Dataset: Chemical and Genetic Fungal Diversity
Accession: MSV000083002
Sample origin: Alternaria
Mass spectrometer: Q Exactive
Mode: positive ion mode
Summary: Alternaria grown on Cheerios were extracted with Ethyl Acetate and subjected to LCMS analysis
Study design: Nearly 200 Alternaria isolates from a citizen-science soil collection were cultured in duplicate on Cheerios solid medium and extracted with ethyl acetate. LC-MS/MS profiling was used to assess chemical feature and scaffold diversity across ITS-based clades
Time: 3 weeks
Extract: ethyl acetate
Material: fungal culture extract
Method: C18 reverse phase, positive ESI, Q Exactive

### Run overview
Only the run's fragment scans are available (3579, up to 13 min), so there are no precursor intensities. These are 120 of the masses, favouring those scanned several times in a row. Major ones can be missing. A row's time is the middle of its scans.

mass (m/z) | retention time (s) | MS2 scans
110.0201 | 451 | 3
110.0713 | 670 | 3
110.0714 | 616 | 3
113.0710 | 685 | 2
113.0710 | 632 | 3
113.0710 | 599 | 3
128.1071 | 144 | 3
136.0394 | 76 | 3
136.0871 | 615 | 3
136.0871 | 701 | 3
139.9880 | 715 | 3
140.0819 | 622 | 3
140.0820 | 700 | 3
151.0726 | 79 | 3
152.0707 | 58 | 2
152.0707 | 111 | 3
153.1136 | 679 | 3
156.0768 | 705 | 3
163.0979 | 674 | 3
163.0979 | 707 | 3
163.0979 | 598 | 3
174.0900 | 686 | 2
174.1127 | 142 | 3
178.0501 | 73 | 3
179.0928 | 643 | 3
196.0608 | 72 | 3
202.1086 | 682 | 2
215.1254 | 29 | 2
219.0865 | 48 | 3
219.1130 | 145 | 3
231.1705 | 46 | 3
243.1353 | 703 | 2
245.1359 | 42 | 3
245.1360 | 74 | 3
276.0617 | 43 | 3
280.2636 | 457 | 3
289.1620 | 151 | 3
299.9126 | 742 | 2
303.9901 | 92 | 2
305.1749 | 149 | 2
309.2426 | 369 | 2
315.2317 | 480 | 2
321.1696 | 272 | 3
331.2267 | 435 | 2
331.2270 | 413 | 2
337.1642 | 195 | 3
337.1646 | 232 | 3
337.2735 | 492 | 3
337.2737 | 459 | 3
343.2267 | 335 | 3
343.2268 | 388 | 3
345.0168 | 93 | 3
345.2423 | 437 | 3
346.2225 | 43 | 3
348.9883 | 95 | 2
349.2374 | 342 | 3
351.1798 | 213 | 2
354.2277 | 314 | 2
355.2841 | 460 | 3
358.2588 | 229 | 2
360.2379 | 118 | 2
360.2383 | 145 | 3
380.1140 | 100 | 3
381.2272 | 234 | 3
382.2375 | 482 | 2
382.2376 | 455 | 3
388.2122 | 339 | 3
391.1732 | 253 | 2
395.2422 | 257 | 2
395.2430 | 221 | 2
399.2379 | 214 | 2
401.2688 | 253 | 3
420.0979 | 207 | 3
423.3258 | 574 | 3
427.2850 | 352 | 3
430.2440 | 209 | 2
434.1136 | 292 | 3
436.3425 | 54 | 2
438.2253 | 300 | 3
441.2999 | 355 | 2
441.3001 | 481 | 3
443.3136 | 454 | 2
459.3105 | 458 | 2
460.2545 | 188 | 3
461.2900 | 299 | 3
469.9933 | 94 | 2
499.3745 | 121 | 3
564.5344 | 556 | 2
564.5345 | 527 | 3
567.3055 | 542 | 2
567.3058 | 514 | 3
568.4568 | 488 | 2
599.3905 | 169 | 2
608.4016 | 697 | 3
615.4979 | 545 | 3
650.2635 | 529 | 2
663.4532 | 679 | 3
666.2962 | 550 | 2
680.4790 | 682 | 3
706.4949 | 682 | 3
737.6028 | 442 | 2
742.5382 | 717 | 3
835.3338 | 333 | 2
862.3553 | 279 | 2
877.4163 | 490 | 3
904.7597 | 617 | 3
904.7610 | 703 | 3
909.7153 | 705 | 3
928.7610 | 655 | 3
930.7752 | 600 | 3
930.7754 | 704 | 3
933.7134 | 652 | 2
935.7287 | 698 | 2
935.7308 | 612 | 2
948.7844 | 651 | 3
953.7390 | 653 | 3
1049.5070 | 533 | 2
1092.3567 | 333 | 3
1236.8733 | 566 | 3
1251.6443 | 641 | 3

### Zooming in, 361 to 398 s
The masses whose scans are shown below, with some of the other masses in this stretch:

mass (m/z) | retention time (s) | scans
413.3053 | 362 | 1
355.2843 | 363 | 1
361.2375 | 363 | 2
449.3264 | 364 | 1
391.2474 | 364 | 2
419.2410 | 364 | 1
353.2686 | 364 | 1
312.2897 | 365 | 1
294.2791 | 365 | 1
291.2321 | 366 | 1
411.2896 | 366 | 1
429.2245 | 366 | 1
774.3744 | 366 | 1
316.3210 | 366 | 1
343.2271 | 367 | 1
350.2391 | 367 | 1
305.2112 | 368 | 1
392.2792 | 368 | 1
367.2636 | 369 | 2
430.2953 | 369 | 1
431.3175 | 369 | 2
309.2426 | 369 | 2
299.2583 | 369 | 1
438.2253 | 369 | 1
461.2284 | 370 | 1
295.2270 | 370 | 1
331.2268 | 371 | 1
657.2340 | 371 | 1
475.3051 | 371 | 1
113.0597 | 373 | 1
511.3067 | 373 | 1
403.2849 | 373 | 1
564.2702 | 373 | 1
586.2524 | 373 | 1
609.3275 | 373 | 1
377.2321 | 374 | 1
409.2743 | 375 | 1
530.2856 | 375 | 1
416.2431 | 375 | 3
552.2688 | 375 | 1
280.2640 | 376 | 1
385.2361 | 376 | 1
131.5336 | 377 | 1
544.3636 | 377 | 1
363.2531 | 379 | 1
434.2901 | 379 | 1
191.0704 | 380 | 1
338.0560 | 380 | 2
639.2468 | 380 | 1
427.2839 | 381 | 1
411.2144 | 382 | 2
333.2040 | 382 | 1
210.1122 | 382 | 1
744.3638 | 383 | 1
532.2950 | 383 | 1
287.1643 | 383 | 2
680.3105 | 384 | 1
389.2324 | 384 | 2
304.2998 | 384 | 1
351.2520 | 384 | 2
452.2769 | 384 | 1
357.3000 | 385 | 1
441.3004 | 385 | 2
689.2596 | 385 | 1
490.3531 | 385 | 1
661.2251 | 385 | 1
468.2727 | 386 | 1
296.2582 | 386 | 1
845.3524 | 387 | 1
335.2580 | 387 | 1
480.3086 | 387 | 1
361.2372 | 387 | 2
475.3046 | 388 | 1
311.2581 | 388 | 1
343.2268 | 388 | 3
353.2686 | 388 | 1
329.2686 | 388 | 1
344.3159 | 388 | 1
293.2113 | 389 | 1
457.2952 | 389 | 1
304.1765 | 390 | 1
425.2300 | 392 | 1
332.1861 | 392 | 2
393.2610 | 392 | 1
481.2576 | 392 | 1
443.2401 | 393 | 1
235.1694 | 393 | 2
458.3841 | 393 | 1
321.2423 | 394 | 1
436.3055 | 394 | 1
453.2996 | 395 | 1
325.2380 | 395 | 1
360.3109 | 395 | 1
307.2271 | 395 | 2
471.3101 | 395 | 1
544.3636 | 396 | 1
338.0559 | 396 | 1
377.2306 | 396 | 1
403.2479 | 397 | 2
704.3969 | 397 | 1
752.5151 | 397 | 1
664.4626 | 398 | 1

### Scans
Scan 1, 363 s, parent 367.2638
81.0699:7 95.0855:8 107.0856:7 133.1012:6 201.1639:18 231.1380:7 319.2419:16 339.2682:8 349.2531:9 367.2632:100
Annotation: The ion is C25H35O2+. (p = 0.99).
Peak assignments:
  m/z 81.0699 C6H9+
  m/z 95.0855 C7H11+
  m/z 107.0856 C8H11+
  m/z 133.1012 C10H13+
  m/z 201.1639 C15H21+
  m/z 231.1380 C15H19O2+
  m/z 319.2419 C24H31+ (CH4O2 lost)
  m/z 339.2682 C24H35O+ (CO lost)
  m/z 349.2531 C25H33O+ (H2O lost)
  m/z 367.2632 C25H35O2+ precursor

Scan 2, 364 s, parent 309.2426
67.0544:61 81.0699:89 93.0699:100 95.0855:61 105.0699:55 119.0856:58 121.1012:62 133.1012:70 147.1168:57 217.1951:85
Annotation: The ion is C19H33O3+. (p = 1.00).
Peak assignments:
  m/z 67.0544 C5H7+
  m/z 81.0699 C6H9+
  m/z 93.0699 C7H9+
  m/z 95.0855 C7H11+
  m/z 105.0699 C8H9+
  m/z 119.0856 C9H11+
  m/z 121.1012 C9H13+
  m/z 133.1012 C10H13+
  m/z 147.1168 C11H15+
  m/z 217.1951 C16H25+ (C3H8O3 lost)

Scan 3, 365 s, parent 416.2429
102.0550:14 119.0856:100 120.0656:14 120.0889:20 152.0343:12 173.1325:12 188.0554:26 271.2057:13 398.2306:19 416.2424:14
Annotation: C24H34NO5+; most likely C24H33NO5 as [M+H]+. No structure assigned. (p = 0.90).
Peak assignments:
  m/z 102.0550 C4H8NO2+
  m/z 119.0856 C9H11+
  m/z 120.0656 C4H10NO3+
  m/z 152.0343 C7H6NO3+
  m/z 173.1325 C13H17+
  m/z 188.0554 C7H10NO5+
  m/z 271.2057 C19H27O+
  m/z 416.2424 C24H34NO5+ precursor

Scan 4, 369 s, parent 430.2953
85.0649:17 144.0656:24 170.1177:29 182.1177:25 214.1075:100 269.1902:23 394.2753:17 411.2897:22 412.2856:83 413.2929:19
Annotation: C26H39NO4, [M+H]+: CCC(C)c1c(O)c(C(=O)C2C3C(C)CC(C)CC3C=CC2C2(C)OC2C)c(O)n1C or an isomer (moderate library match).
Peak assignments:
  m/z 170.1177 C9H16NO2+
  m/z 182.1177 C10H16NO2+
  m/z 214.1075 C10H16NO4+
  m/z 394.2753 C26H36NO2+ (2 H2O lost)
  m/z 412.2856 C26H38NO3+ (H2O lost)

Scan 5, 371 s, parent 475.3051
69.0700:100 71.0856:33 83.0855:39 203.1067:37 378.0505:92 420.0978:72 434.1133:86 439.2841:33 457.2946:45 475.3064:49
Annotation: The ion is C28H43O6+. (p = 0.96).
Peak assignments:
  m/z 69.0700 C5H9+
  m/z 71.0856 C5H11+
  m/z 83.0855 C6H11+
  m/z 203.1067 C13H15O2+
  m/z 439.2841 C28H39O4+ (2 H2O lost)
  m/z 457.2946 C28H41O5+ (H2O lost)
  m/z 475.3064 C28H43O6+ precursor

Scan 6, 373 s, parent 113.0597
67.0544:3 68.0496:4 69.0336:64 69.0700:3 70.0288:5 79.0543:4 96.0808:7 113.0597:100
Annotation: The ion is C6H9O2+. May be an in-source fragment. (p = 1.00).
Peak assignments:
  m/z 67.0544 C5H7+ (CH2O2 lost)
  m/z 69.0336 C4H5O+ (C2H4O lost)
  m/z 69.0700 C5H9+ (CO2 lost)
  m/z 113.0597 C6H9O2+ precursor

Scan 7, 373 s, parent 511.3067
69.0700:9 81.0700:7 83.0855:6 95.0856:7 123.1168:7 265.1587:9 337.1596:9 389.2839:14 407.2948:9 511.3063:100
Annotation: Candidate ion formulas, none certain: C31H43O6+, score 0.79; C32H39N4O2+, score 0.19. Under C31H43O6+: peaks explained: 407.2948 C28H39O2+, 389.2839 C28H37O+, 265.1587 C19H21O+, 123.1168 C9H15+, 95.0856 C7H11+, 83.0855 C6H11+, 81.0700 C6H9+, 69.0700 C5H9+. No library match.

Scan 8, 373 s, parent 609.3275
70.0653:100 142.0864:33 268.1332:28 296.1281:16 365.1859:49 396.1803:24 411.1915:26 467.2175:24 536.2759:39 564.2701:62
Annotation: Losses from the precursor: C2H7N to 564.2701. Low-mass fragments fit 142.0864 C7H12NO2+, 70.0653 C4H8N+. Formula: undetermined. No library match.

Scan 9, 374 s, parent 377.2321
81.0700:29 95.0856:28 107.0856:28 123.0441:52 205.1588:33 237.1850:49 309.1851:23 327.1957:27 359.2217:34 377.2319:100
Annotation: The ion is C22H33O5+. (p = 1.00). Likely class: Prenol lipids.
Peak assignments:
  m/z 81.0700 C6H9+
  m/z 95.0856 C7H11+
  m/z 107.0856 C8H11+
  m/z 123.0441 C7H7O2+
  m/z 205.1588 C14H21O+
  m/z 237.1850 C15H25O2+
  m/z 309.1851 C21H25O2+
  m/z 327.1957 C21H27O3+
  m/z 359.2217 C22H31O4+ (H2O lost)
  m/z 377.2319 C22H33O5+ precursor

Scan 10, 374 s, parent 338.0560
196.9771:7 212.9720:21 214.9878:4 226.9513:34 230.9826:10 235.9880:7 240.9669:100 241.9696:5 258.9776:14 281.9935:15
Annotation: Reads as inorganic or metal-containing ion. (p = 0.80)

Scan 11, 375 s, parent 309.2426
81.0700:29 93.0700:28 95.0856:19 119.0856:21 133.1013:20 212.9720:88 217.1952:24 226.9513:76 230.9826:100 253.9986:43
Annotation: The ion is C19H33O3+.

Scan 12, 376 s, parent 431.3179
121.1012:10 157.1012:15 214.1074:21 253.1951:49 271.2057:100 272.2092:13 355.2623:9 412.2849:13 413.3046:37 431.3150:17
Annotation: C27H43O4+; most likely C27H42O4 as [M+H]+. No structure assigned. (p = 0.98). Likely class: Steroids and steroid derivatives.
Peak assignments:
  m/z 121.1012 C9H13+
  m/z 157.1012 C12H13+
  m/z 253.1951 C19H25+
  m/z 271.2057 C19H27O+
  m/z 355.2623 C24H35O2+ (C3H8O2 lost)
  m/z 413.3046 C27H41O3+ (H2O lost)
  m/z 431.3150 C27H43O4+ precursor

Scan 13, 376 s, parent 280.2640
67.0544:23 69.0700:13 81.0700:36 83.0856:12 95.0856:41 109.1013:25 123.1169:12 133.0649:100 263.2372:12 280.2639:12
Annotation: The ion is C18H34NO+. (p = 0.96). Likely class: Fatty Acyls. A better scan would help confirm this.
Peak assignments:
  m/z 67.0544 C5H7+
  m/z 69.0700 C5H9+
  m/z 81.0700 C6H9+
  m/z 83.0856 C6H11+
  m/z 95.0856 C7H11+
  m/z 109.1013 C8H13+
  m/z 123.1169 C9H15+
  m/z 263.2372 C18H31O+ (NH3 lost)
  m/z 280.2639 C18H34NO+ precursor

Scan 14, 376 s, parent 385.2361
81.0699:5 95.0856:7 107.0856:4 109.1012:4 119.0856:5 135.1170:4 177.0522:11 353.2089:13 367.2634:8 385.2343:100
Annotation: Ion formula probably C22H34NaO4+. (p = 0.68).
Peak assignments:
  m/z 81.0699 C6H9+
  m/z 95.0856 C7H11+
  m/z 107.0856 C8H11+
  m/z 109.1012 C8H13+
  m/z 119.0856 C9H11+
  m/z 135.1170 C10H15+
  m/z 177.0522 C8H10NaO3+
  m/z 353.2089 C21H30NaO3+ (CH4O lost)
  m/z 385.2343 C22H34NaO4+ precursor

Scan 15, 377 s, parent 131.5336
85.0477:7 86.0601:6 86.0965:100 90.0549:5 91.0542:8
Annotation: Formula: undetermined. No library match.

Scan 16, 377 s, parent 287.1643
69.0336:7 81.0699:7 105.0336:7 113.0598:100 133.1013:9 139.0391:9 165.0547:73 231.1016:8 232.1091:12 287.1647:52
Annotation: The ion is C18H23O3+. (p = 0.99).
Peak assignments:
  m/z 69.0336 C4H5O+
  m/z 81.0699 C6H9+
  m/z 105.0336 C7H5O+
  m/z 113.0598 C6H9O2+
  m/z 133.1013 C10H13+
  m/z 139.0391 C7H7O3+
  m/z 165.0547 C9H9O3+
  m/z 231.1016 C14H15O3+ (C4H8 lost)
  m/z 232.1091 C14H16O3+•
  m/z 287.1647 C18H23O3+ precursor

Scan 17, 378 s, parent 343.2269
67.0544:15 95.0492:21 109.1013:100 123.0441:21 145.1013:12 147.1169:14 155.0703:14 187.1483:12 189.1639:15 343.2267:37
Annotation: The ion is C22H31O3+. (p = 1.00). Likely class: Prenol lipids.
Peak assignments:
  m/z 67.0544 C5H7+
  m/z 95.0492 C6H7O+
  m/z 109.1013 C8H13+
  m/z 123.0441 C7H7O2+
  m/z 145.1013 C11H13+
  m/z 147.1169 C11H15+
  m/z 155.0703 C8H11O3+
  m/z 187.1483 C14H19+
  m/z 189.1639 C14H21+
  m/z 343.2267 C22H31O3+ precursor

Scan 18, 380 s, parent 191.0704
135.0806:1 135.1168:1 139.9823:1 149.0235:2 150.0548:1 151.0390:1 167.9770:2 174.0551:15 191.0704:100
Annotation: Ion formula probably C11H11O3+. A better scan would help confirm this.

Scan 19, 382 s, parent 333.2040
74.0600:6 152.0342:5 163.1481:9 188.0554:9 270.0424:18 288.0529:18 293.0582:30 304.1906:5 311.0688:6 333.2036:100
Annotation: Ion formula probably C18H30NaO4+.

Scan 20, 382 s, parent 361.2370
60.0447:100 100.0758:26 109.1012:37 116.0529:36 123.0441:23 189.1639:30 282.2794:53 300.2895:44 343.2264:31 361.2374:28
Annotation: C22H33O4+; most likely C22H32O4 as [M+H]+. No structure assigned. (p = 0.78).
Peak assignments:
  m/z 109.1012 C8H13+
  m/z 123.0441 C7H7O2+
  m/z 189.1639 C14H21+
  m/z 343.2264 C22H31O3+ (H2O lost)
  m/z 361.2374 C22H33O4+ precursor
Possible structures for C22H32O4 [M+H]+ (probability):
  Guignardone Y, COC1CC(O)C2=C(CC3C(C(C)=CCC=C(C)C)CCC3(C)O2)C1=O, p=0.17
  not listed, p=0.83

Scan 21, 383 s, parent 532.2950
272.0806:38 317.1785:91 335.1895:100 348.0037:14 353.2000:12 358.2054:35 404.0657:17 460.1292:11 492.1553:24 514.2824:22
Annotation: Candidate ion formulas, none certain: C26H46NO8S+, score 0.19. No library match.

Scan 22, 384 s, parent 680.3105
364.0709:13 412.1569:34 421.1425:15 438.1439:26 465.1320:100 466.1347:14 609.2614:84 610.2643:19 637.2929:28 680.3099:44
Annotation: Formula: undetermined. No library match.

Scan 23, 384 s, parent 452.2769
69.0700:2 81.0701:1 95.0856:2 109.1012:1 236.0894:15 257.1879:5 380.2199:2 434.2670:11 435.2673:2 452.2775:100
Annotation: [M+Na]+ of C26H39NO4; a weak lead is Antibiotic PF 1052, CCC(C)C1C(=O)C(=C(O)C2C3C(C)CC(C)CC3C=CC2C2(C)OC2C)C(=O)N1C or something close to it. (p = 0.52). Likely class: Pyrrolidines.
Peak assignments:
  m/z 69.0700 C5H9+
  m/z 81.0701 C6H9+
  m/z 95.0856 C7H11+
  m/z 109.1012 C8H13+
  m/z 236.0894 C10H15NNaO4+
  m/z 257.1879 C16H26NaO+
  m/z 380.2199 C22H31NNaO3+ (C4H8O lost)
  m/z 434.2670 C26H37NNaO3+ (H2O lost)
  m/z 452.2775 C26H39NNaO4+ precursor

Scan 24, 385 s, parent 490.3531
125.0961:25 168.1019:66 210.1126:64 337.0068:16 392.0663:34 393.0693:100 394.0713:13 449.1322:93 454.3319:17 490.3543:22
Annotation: Ion formula probably C29H48NO5+. The call may need more than this one scan. Much of the strong signal is not assigned to this ion.

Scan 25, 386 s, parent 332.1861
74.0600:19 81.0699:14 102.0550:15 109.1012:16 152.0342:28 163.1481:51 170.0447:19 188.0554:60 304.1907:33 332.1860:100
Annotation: The ion is C19H26NO4+. (p = 1.00).
Peak assignments:
  m/z 74.0600 C3H8NO+
  m/z 81.0699 C6H9+
  m/z 102.0550 C4H8NO2+
  m/z 109.1012 C8H13+
  m/z 152.0342 C7H6NO3+
  m/z 163.1481 C12H19+
  m/z 170.0447 C7H8NO4+
  m/z 304.1907 C18H26NO3+ (CO lost)
  m/z 332.1860 C19H26NO4+ precursor

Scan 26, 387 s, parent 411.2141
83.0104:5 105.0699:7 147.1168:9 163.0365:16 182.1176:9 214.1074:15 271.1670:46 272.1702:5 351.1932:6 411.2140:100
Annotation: C23H32NaO5+; most likely C23H32O5 as [M+Na]+. No structure assigned. (p = 0.89).
Peak assignments:
  m/z 83.0104 C2H4NaO2+
  m/z 105.0699 C8H9+
  m/z 147.1168 C11H15+
  m/z 163.0365 C7H8NaO3+
  m/z 271.1670 C16H24NaO2+
  m/z 351.1932 C21H28NaO3+ (C2H4O2 lost)
  m/z 411.2140 C23H32NaO5+ precursor
Possible structures for C23H32O5 [M+Na]+ (probability):
  Tricycloalternarene b, CC(=O)OCC(C)=CCCC(C)C1=CCC2(C)OC3=C(CC12)C(=O)C(O)CC3, p=0.11
  not listed, p=0.89

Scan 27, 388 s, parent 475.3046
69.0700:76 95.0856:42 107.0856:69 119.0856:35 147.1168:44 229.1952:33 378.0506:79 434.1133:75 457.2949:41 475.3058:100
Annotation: The ion is C28H43O6+. (p = 0.99).
Peak assignments:
  m/z 69.0700 C5H9+
  m/z 95.0856 C7H11+
  m/z 107.0856 C8H11+
  m/z 119.0856 C9H11+
  m/z 147.1168 C11H15+
  m/z 229.1952 C17H25+
  m/z 457.2949 C28H41O5+ (H2O lost)
  m/z 475.3058 C28H43O6+ precursor

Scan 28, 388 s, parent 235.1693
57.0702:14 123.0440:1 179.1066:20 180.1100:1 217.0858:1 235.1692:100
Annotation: Likely 3,5-Ditert-butyl-4-hydroxybenzaldehyde, CC(C)(C)c1cc(C=O)cc(C(C)(C)C)c1O (C15H22O2, [M+H]+). (p = 0.88).
Peak assignments:
  m/z 57.0702 C4H9+
  m/z 123.0440 C7H7O2+
  m/z 179.1066 C11H15O2+ (C4H8 lost)
  m/z 235.1692 C15H23O2+ precursor
Possible structures for C15H22O2 [M+H]+ (probability):
  3,5-Ditert-butyl-4-hydroxybenzaldehyde, CC(C)(C)c1cc(C=O)cc(C(C)(C)C)c1O, p=0.88
  3,5-Di-tert-butylsalicylaldehyde, CC(C)(C)c1cc(C=O)c(O)c(C(C)(C)C)c1, p=0.06
  not listed, p=0.06

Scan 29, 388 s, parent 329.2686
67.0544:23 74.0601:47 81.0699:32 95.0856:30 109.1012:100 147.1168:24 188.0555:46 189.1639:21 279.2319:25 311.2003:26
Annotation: Tentatively the lipid FA 19:1;O2 (C19H36O4, [M+H]+). (p = 0.51).
Peak assignments:
  m/z 67.0544 C5H7+
  m/z 81.0699 C6H9+
  m/z 95.0856 C7H11+
  m/z 109.1012 C8H13+
  m/z 147.1168 C11H15+
  m/z 279.2319 C18H31O2+

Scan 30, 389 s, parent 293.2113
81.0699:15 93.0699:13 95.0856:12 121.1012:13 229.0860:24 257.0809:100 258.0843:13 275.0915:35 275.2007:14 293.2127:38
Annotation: The ion is C18H29O3+. Much of the strong signal is not assigned to this ion.

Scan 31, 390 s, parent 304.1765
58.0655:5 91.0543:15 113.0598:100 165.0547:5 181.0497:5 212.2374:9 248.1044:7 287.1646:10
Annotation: C14H26NO6+; most likely C14H22O6 as [M+NH4]+. No structure assigned. (p = 0.88). Likely class: Carboxylic acids and derivatives.
Peak assignments:
  m/z 91.0543 C7H7+
  m/z 113.0598 C6H9O2+
  m/z 165.0547 C9H9O3+
Possible structures for C14H22O6 [M+NH4]+ (probability):
  C=C(C)C(=O)OCCOCCOCCOC(=O)C(=C)C, p=0.60
  not listed, p=0.40

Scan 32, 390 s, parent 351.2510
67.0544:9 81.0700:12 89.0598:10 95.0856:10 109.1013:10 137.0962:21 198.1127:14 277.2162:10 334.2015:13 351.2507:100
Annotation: Low-mass fragments fit 137.0962 C9H13O+, 109.1013 C8H13+, 95.0856 C7H11+, 89.0598 C4H9O2+, 81.0700 C6H9+, 67.0544 C5H7+. Formula: undetermined. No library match.

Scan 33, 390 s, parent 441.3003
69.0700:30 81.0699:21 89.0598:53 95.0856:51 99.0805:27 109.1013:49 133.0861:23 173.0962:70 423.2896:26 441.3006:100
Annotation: C28H41O4+; most likely C28H40O4 as [M+H]+. No structure assigned. (p = 0.79). Likely class: Steroids and steroid derivatives.
Peak assignments:
  m/z 69.0700 C5H9+
  m/z 81.0699 C6H9+
  m/z 95.0856 C7H11+
  m/z 99.0805 C6H11O+
  m/z 109.1013 C8H13+
  m/z 173.0962 C12H13O+
  m/z 423.2896 C28H39O3+ (H2O lost)
  m/z 441.3006 C28H41O4+ precursor

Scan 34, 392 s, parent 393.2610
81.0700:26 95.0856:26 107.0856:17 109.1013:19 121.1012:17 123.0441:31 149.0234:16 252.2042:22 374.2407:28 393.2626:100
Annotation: Ion formula probably C21H38NaO5+. A better scan would help confirm this.

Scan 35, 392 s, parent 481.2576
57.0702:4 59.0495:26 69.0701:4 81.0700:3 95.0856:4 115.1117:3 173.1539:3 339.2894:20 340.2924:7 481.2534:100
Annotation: C27H38NaO6+; most likely C27H38O6 as [M+Na]+. No structure assigned. This ion alone may not settle the call. (p = 0.76).
Peak assignments:
  m/z 57.0702 C4H9+
  m/z 59.0495 C3H7O+
  m/z 69.0701 C5H9+
  m/z 81.0700 C6H9+
  m/z 95.0856 C7H11+
  m/z 115.1117 C7H15O+
  m/z 173.1539 C10H21O2+
  m/z 481.2534 C27H38NaO6+ precursor

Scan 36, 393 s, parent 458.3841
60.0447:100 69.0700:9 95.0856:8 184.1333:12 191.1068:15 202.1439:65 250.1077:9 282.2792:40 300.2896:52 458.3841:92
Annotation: Tentatively the lipid Cer 26:0;O5 (C26H53NO6, [M+H-H2O]+). (p = 0.56).
Peak assignments:
  m/z 60.0447 C2H6NO+
  m/z 69.0700 C5H9+
  m/z 95.0856 C7H11+
  m/z 184.1333 C10H18NO2+
  m/z 191.1068 C12H15O2+
  m/z 202.1439 C10H20NO3+
  m/z 282.2792 C18H36NO+
  m/z 300.2896 C18H38NO2+
  m/z 458.3841 C26H52NO5+ precursor

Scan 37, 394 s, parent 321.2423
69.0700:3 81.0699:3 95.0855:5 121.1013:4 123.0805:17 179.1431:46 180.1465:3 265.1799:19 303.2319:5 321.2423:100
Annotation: Tentatively the lipid FA 20:4;O (C20H32O3, [M+H]+). (p = 0.53).
Peak assignments:
  m/z 69.0700 C5H9+
  m/z 81.0699 C6H9+
  m/z 95.0855 C7H11+
  m/z 121.1013 C9H13+
  m/z 123.0805 C8H11O+
  m/z 179.1431 C12H19O+
  m/z 265.1799 C16H25O3+ (C4H8 lost)
  m/z 303.2319 C20H31O2+ (H2O lost)
  m/z 321.2423 C20H33O3+ precursor

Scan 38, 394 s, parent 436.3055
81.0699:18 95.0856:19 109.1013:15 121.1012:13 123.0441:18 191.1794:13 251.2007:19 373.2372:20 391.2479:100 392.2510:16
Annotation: C25H42NO5+; most likely C25H38O5 as [M+NH4]+. No structure assigned. (p = 0.77).
Peak assignments:
  m/z 81.0699 C6H9+
  m/z 95.0856 C7H11+
  m/z 109.1013 C8H13+
  m/z 121.1012 C9H13+
  m/z 123.0441 C7H7O2+
  m/z 191.1794 C14H23+
  m/z 251.2007 C16H27O2+
  m/z 373.2372 C23H33O4+
  m/z 391.2479 C23H35O5+ (C2H7N lost)

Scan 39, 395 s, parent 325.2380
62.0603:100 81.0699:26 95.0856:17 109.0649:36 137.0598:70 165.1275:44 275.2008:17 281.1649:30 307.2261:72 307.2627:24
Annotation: C19H33O4+; most likely C19H32O4 as [M+H]+. No structure assigned. (p = 0.92).
Peak assignments:
  m/z 81.0699 C6H9+
  m/z 95.0856 C7H11+
  m/z 109.0649 C7H9O+
  m/z 137.0598 C8H9O2+
  m/z 165.1275 C11H17O+
  m/z 275.2008 C18H27O2+
  m/z 307.2261 C19H31O3+ (H2O lost)

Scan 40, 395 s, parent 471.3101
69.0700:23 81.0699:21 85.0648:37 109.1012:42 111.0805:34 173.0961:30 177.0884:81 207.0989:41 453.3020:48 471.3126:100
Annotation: Ion formula probably C29H43O5+. (p = 0.60).
Peak assignments:
  m/z 69.0700 C5H9+
  m/z 81.0699 C6H9+
  m/z 85.0648 C5H9O+
  m/z 109.1012 C8H13+
  m/z 111.0805 C7H11O+
  m/z 173.0961 C12H13O+
  m/z 471.3126 C29H43O5+ precursor
Possible structures for C29H42O5 [M+H]+ (probability):
  Camphoratin G, C=C(CCC(C)C1CCC2C3=C(C(=O)CC21C)C1(C)CCC(=O)C(C)C1CC3O)C(C)C(=O)O, p=0.14
  not listed, p=0.86

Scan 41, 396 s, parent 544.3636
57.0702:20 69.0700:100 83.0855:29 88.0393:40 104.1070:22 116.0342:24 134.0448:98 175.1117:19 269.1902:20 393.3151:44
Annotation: Ion formula probably C32H50NO6+. This ion alone may not settle the call. (p = 0.88).
Peak assignments:
  m/z 57.0702 C4H9+
  m/z 69.0700 C5H9+
  m/z 83.0855 C6H11+
  m/z 88.0393 C3H6NO2+
  m/z 104.1070 C5H14NO+
  m/z 116.0342 C4H6NO3+
  m/z 134.0448 C4H8NO4+
  m/z 175.1117 C12H15O+
  m/z 269.1902 C19H25O+
  m/z 393.3151 C28H41O+

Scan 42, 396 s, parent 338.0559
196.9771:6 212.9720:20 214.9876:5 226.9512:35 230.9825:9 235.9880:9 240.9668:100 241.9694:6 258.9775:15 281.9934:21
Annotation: Reads as inorganic or metal-containing ion. (p = 0.80)

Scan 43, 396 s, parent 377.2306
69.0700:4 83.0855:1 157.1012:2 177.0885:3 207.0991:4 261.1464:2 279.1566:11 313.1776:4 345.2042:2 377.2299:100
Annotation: C20H34NaO5+; most likely C20H34O5 as [M+Na]+. No structure assigned. (p = 0.80).
Peak assignments:
  m/z 69.0700 C5H9+
  m/z 83.0855 C6H11+
  m/z 157.1012 C12H13+
  m/z 177.0885 C9H14NaO2+
  m/z 207.0991 C10H16NaO3+
  m/z 261.1464 C14H22NaO3+
  m/z 279.1566 C14H24NaO4+ (C6H10O lost)
  m/z 345.2042 C19H30NaO4+ (CH4O lost)
  m/z 377.2299 C20H34NaO5+ precursor

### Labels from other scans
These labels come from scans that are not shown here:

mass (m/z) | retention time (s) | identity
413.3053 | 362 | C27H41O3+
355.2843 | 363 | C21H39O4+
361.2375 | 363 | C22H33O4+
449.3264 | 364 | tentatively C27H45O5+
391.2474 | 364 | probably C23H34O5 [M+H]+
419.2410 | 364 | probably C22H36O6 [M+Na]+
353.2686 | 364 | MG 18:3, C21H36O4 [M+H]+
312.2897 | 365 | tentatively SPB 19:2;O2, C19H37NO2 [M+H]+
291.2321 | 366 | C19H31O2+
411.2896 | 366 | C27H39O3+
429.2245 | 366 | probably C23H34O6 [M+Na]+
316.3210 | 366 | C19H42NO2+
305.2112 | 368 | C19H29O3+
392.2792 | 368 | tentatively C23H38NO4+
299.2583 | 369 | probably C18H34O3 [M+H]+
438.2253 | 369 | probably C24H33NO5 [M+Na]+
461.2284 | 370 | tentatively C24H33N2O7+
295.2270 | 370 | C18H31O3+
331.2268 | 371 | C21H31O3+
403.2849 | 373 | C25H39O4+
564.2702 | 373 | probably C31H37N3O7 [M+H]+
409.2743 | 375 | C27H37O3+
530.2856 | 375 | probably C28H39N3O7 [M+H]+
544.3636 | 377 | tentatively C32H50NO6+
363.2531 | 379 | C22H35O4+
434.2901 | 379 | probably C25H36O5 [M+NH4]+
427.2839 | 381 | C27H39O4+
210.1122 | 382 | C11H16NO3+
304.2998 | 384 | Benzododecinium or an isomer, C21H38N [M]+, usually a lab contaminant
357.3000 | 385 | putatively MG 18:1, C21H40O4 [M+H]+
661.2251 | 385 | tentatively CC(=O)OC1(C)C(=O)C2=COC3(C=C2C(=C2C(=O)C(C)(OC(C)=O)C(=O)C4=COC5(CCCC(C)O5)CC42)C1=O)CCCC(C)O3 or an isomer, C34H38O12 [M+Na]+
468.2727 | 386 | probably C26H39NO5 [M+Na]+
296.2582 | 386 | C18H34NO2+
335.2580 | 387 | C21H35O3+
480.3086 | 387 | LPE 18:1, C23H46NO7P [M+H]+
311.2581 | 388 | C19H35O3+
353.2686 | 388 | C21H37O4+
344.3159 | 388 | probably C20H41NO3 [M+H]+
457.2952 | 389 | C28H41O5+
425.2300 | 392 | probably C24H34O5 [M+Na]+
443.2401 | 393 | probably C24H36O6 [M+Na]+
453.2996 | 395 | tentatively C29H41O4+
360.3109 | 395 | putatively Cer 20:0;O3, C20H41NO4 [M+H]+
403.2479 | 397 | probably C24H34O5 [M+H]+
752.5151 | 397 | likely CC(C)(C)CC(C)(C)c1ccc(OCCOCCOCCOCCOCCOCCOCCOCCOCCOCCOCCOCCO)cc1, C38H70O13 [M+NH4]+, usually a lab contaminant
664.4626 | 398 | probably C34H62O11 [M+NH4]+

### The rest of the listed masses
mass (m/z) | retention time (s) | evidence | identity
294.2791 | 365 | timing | probably [M+H-H2O]+ of the molecule that gives 312.2897 (tentatively SPB 19:2;O2)
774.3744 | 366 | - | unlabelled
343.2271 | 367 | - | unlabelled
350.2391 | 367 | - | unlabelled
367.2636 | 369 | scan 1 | C25H35O2+
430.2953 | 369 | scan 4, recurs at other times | tentatively CCC(C)c1c(O)c(C(=O)C2C3C(C)CC(C)CC3C=CC2C2(C)OC2C)c(O)n1C or an isomer, C26H39NO4 [M+H]+ (perhaps background, or a peak's tail)
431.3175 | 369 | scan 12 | probably C27H42O4 [M+H]+
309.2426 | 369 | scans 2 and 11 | C19H33O3+
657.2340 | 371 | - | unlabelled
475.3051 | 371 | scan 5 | C28H43O6+
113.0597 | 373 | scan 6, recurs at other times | C6H9O2+ (perhaps background, or a peak's tail)
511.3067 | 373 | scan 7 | unlabelled
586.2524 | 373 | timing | probably [M+Na]+ of the molecule that gives 564.2702 (C31H37N3O7)
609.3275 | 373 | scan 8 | unlabelled
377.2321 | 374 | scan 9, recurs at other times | C22H33O5+ (perhaps background, or a peak's tail)
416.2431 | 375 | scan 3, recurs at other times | probably C24H33NO5 [M+H]+ (perhaps background, or a peak's tail)
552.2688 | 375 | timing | probably [M+Na]+ of the molecule that gives 530.2856 (C28H39N3O7)
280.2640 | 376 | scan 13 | probably C18H34NO+
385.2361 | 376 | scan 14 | tentatively C22H34NaO4+
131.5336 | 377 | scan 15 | unlabelled
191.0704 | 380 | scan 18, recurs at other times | tentatively C11H11O3+ (perhaps background, or a peak's tail)
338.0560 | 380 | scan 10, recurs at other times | probably an inorganic or metal-containing ion (perhaps background, or a peak's tail)
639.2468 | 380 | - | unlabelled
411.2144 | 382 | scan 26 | probably C23H32O5 [M+Na]+
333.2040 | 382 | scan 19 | tentatively C18H30NaO4+
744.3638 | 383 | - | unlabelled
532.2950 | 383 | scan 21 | unlabelled
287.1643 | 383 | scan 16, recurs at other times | C18H23O3+ (perhaps background, or a peak's tail)
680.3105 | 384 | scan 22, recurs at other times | unlabelled (perhaps background, or a peak's tail)
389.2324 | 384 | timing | probably [M+H]+ of the molecule that gives 411.2144 (C23H32O5)
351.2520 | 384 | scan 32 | unlabelled
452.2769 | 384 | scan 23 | tentatively Antibiotic PF 1052 or an isomer, C26H39NO4 [M+Na]+
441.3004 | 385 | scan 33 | probably C28H40O4 [M+H]+
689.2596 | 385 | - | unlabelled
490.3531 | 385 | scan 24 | tentatively C29H48NO5+ (the spectrum may be mixed)
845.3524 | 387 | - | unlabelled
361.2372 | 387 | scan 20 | probably C22H32O4 [M+H]+
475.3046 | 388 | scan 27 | C28H43O6+
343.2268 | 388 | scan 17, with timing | probably [M+H-H2O]+ of the molecule that gives 361.2372 (C22H32O4)
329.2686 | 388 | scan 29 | tentatively FA 19:1;O2, C19H36O4 [M+H]+
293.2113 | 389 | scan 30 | probably C18H29O3+ (the spectrum may be mixed)
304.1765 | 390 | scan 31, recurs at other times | probably C14H22O6 [M+NH4]+ (perhaps background, or a peak's tail)
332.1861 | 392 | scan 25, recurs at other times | C19H26NO4+ (perhaps background, or a peak's tail)
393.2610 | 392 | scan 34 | tentatively C21H38NaO5+
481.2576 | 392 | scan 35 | probably C27H38O6 [M+Na]+
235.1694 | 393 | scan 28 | likely 3,5-Ditert-butyl-4-hydroxybenzaldehyde, C15H22O2 [M+H]+, usually a lab contaminant
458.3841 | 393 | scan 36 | tentatively Cer 26:0;O5, C26H53NO6 [M+H-H2O]+
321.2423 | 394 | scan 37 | tentatively FA 20:4;O, C20H32O3 [M+H]+
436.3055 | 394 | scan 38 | probably C25H38O5 [M+NH4]+
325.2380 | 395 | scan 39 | probably C19H32O4 [M+H]+
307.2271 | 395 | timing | probably [M+H-H2O]+ of the molecule that gives 325.2380 (C19H32O4)
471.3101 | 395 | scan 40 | tentatively C29H43O5+
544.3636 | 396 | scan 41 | tentatively C32H50NO6+
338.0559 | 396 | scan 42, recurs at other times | probably an inorganic or metal-containing ion (perhaps background, or a peak's tail)
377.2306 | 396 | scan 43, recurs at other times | probably C20H34O5 [M+Na]+ (perhaps background, or a peak's tail)
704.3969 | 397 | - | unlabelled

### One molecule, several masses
- At 365 s, 2 masses probably come from one molecule, tentatively SPB 19:2;O2 (C19H37NO2): 312.2897 [M+H]+ and 294.2791 [M+H-H2O]+.
- At 373 s, 2 masses probably come from one molecule, C31H37N3O7: 564.2702 [M+H]+ and 586.2524 [M+Na]+.
- At 375 s, 2 masses probably come from one molecule, C28H39N3O7: 530.2856 [M+H]+ and 552.2688 [M+Na]+.
- At 382 s, 2 masses probably come from one molecule, C23H32O5: 411.2144 [M+Na]+ and 389.2324 [M+H]+.
- At 387 s, 2 masses probably come from one molecule, C22H32O4: 361.2372 [M+H]+ and 343.2268 [M+H-H2O]+.
- At 395 s, 2 masses probably come from one molecule, C19H32O4: 325.2380 [M+H]+ and 307.2271 [M+H-H2O]+.